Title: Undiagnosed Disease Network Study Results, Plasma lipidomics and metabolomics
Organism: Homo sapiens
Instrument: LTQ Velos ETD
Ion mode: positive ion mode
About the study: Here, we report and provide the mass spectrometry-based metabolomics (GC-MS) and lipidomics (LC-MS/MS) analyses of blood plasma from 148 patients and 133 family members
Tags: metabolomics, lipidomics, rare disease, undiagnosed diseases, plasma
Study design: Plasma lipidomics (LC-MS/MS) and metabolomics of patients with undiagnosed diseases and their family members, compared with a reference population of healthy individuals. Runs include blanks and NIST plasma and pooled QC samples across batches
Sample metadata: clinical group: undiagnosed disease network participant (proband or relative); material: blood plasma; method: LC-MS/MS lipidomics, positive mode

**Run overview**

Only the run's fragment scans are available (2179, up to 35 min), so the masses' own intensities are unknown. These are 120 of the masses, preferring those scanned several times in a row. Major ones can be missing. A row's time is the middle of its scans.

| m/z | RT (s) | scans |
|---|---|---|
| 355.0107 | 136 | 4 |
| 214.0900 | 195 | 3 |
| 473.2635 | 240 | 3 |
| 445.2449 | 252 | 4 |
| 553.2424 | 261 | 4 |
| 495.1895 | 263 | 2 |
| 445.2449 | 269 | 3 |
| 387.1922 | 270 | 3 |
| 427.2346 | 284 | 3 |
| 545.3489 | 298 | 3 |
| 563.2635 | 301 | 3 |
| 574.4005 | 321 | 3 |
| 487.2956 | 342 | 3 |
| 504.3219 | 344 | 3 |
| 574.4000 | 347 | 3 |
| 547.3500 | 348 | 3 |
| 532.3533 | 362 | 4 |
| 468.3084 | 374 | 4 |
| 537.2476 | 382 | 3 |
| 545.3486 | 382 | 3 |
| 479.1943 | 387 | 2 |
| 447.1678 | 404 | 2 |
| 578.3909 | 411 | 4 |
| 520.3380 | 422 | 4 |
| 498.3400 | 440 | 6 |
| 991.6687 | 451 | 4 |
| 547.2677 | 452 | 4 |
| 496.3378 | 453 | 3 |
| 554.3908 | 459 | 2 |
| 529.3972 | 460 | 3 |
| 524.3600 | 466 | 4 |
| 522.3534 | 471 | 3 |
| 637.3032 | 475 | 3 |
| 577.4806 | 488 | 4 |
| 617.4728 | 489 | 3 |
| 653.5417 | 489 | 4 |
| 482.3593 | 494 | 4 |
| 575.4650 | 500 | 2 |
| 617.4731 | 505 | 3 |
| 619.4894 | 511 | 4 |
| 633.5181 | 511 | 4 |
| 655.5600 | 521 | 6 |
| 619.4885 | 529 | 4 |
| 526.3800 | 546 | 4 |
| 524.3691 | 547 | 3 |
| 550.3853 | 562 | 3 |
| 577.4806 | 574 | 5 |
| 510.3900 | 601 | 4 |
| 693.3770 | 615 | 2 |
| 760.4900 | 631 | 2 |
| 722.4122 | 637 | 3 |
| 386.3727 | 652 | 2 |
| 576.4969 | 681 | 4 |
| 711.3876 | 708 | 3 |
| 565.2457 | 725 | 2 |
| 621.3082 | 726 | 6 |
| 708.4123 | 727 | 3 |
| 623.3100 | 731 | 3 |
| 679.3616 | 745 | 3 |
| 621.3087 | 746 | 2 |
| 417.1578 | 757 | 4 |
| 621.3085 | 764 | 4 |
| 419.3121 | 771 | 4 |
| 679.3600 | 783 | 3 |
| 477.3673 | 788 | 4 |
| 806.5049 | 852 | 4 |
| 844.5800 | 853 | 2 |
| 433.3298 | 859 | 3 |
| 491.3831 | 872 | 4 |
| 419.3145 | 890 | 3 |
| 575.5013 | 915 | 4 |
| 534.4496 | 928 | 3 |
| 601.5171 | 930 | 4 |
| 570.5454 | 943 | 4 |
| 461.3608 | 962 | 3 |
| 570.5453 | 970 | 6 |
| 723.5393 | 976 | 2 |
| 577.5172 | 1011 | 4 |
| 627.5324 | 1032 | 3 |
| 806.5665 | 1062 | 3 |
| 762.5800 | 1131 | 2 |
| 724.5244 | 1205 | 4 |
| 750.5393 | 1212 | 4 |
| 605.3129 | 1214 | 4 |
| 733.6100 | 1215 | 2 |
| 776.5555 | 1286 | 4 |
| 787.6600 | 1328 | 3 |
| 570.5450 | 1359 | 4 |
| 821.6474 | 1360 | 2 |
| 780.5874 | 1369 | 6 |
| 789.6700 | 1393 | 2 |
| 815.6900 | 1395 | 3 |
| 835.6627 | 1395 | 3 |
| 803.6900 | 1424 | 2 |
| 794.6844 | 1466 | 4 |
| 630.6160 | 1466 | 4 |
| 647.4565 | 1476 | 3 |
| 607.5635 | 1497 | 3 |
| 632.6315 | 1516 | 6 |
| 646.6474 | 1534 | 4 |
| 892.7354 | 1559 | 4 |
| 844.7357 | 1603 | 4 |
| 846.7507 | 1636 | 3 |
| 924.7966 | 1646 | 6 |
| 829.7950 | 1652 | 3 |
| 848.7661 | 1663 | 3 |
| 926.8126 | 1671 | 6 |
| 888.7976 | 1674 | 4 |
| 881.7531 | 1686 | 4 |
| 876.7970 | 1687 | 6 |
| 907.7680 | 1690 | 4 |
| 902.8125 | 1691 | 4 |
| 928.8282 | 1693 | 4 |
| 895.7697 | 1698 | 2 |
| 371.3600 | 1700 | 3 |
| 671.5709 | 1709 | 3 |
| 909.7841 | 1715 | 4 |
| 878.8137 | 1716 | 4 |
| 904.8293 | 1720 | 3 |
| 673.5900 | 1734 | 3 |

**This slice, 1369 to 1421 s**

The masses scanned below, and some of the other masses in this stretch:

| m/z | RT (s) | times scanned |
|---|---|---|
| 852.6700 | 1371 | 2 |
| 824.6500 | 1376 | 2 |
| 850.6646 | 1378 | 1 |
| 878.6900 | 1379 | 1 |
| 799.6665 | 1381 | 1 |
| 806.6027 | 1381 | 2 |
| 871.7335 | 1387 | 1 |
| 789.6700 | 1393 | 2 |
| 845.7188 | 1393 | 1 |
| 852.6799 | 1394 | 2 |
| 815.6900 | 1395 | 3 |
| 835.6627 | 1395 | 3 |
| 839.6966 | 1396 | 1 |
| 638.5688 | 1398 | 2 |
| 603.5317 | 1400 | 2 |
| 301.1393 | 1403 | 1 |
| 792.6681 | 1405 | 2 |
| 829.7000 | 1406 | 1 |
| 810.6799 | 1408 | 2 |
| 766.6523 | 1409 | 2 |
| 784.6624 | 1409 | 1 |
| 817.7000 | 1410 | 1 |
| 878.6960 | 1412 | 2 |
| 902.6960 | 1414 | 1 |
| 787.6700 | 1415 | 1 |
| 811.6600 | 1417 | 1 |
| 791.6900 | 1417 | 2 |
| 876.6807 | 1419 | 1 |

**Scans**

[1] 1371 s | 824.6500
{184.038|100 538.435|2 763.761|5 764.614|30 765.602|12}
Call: Ion formula probably C48H91NO7P+. This scan alone may not settle the call.

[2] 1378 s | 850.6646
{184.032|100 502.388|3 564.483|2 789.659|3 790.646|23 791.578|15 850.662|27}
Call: Ion formula probably C50H93NO7P+. This scan alone may not settle the call.

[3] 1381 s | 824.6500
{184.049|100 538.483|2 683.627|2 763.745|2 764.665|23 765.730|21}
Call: C48H91NO7P+; most likely C48H90NO7P as [M+H]+. No structure assigned. This scan alone may not settle the call. Estimated probability 0.83.

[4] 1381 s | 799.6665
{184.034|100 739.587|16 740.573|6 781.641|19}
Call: Ion formula probably C46H92N2O6P+. This scan alone may not settle the call. Some main peaks are unassigned, so the spectrum may be mixed.

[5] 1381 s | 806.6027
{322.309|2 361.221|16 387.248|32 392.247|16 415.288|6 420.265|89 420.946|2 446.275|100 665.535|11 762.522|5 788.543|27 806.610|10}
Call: Ion formula C47H85NO7P+; adduct and structure open. This scan alone may not settle the call.

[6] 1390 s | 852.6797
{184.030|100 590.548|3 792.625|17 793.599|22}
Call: Ion formula probably C50H95NO7P+. This scan alone may not settle the call. Estimated probability 0.69.
Peak formulas, by exact mass:
792.625 C47H87NO6P+ (C3H8O lost)

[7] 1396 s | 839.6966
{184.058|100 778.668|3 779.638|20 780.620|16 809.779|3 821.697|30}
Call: Ion formula probably C49H96N2O6P+. This scan alone may not settle the call. Some main peaks are unassigned, so the spectrum may be mixed.

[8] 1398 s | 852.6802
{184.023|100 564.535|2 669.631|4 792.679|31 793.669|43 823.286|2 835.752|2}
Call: Ion formula probably C50H95NO7P+. This scan alone may not settle the call.

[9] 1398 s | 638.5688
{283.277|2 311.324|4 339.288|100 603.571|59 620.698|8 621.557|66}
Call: C39H76NO5+; most likely C39H72O5 as [M+NH4]+. No structure assigned. Some main peaks are unassigned, so the spectrum may be mixed.

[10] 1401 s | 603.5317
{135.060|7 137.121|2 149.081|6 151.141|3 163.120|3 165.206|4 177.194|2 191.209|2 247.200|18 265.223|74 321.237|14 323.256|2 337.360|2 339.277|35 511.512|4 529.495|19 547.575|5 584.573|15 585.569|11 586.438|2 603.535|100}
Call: Ion formula C39H71O4+; adduct and structure open. This scan alone may not settle the call. Some main peaks are unassigned, so the spectrum may be mixed.

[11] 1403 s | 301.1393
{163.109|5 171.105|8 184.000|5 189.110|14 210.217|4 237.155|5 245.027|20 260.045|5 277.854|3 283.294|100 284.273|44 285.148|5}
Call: Ion formula C16H22NaO4+; adduct and structure open. Another ion of the same compound would help confirm this.

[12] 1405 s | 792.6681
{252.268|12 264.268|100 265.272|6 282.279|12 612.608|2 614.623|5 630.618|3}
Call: Likely the lipid HexCer 42:2;O2 (C48H91NO8, [M+H-H2O]+). Estimated probability 0.82.
Peak formulas, by exact mass:
252.268 C17H34N+
264.268 C18H34N+
282.279 C18H36NO+
614.623 C42H80NO+

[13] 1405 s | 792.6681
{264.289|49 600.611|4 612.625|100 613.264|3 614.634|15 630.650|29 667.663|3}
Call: Likely the lipid HexCer 42:2;O2 (C48H91NO8, [M+H-H2O]+). Estimated probability 0.79.
Peak formulas, by exact mass:
612.625 C39H82NO3+

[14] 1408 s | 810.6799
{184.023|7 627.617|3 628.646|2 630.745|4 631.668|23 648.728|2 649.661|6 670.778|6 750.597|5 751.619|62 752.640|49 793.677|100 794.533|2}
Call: Ion formula probably C48H92NO8+. This scan alone may not settle the call. Estimated probability 0.78.
Peak formulas, by exact mass:
184.023 C7H6NO5+
649.661 C47H85+
752.640 C45H86NO7+ (C3H6O lost)
793.677 C48H91NO7+•

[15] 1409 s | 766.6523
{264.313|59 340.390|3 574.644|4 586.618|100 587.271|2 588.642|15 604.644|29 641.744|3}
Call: Ion formula C46H88NO7+; adduct and structure open. This scan alone may not settle the call.

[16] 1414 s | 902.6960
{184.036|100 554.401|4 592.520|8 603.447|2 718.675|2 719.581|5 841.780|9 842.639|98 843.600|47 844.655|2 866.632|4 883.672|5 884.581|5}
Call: Likely the lipid PC O-46:7 (C54H96NO7P, [M+H]+). This scan alone may not settle the call. Estimated probability 0.71.
Peak formulas, by exact mass:
184.036 C4H11NO5P+
842.639 C51H89NO6P+ (C3H8O lost)

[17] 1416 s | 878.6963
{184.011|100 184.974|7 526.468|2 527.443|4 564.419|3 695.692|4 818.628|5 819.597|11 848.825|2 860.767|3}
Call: Ion formula probably C52H97NO7P+. This scan alone may not settle the call. Some main peaks are unassigned, so the spectrum may be mixed.

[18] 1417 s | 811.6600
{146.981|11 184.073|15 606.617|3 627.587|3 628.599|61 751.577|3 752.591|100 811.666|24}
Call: Likely the lipid SM 40:0;O2 (C45H93N2O6P, [M+Na]+). Estimated probability 0.77.
Peak formulas, by exact mass:
146.981 C2H5NaO4P+
752.591 C42H84NNaO6P+ (C3H9N lost)
811.666 precursor

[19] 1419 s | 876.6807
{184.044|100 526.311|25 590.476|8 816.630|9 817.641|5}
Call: Ion formula probably C52H95NO7P+. This scan alone may not settle the call.

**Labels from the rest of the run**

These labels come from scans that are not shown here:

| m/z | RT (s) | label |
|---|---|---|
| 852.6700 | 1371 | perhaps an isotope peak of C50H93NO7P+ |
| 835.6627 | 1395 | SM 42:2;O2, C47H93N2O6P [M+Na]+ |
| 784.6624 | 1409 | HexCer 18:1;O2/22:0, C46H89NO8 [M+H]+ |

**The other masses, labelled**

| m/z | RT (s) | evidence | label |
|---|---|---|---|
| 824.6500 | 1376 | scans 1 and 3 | probably C48H90NO7P [M+H]+ |
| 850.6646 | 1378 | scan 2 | tentatively C50H93NO7P+ |
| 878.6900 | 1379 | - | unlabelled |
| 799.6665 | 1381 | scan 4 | tentatively C46H92N2O6P+ (the spectrum may be mixed) |
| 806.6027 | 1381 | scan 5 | probably C47H85NO7P+ |
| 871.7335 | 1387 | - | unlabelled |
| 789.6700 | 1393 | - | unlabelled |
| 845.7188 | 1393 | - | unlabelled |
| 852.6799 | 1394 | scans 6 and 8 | tentatively C50H95NO7P+ |
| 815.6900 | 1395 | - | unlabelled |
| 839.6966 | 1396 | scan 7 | tentatively C49H96N2O6P+ (the spectrum may be mixed) |
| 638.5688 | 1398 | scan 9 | probably C39H72O5 [M+NH4]+ (the spectrum may be mixed) |
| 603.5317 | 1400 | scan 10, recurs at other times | probably C39H71O4+ (the spectrum may be mixed) (perhaps background, or a peak's tail) |
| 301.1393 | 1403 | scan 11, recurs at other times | probably C16H22NaO4+ (perhaps background, or a peak's tail) |
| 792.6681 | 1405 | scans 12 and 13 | likely HexCer 42:2;O2, C48H91NO8 [M+H-H2O]+ |
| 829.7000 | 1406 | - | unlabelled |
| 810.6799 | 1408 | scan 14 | tentatively C48H92NO8+ |
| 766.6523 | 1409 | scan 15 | probably C46H88NO7+ |
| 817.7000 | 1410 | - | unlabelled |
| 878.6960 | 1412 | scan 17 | tentatively C52H97NO7P+ (the spectrum may be mixed) |
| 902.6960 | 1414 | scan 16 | likely PC O-46:7, C54H96NO7P [M+H]+ |
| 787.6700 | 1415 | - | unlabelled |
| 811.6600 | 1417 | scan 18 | likely SM 40:0;O2, C45H93N2O6P [M+Na]+ |
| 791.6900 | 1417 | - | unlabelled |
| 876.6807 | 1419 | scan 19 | tentatively C52H95NO7P+ |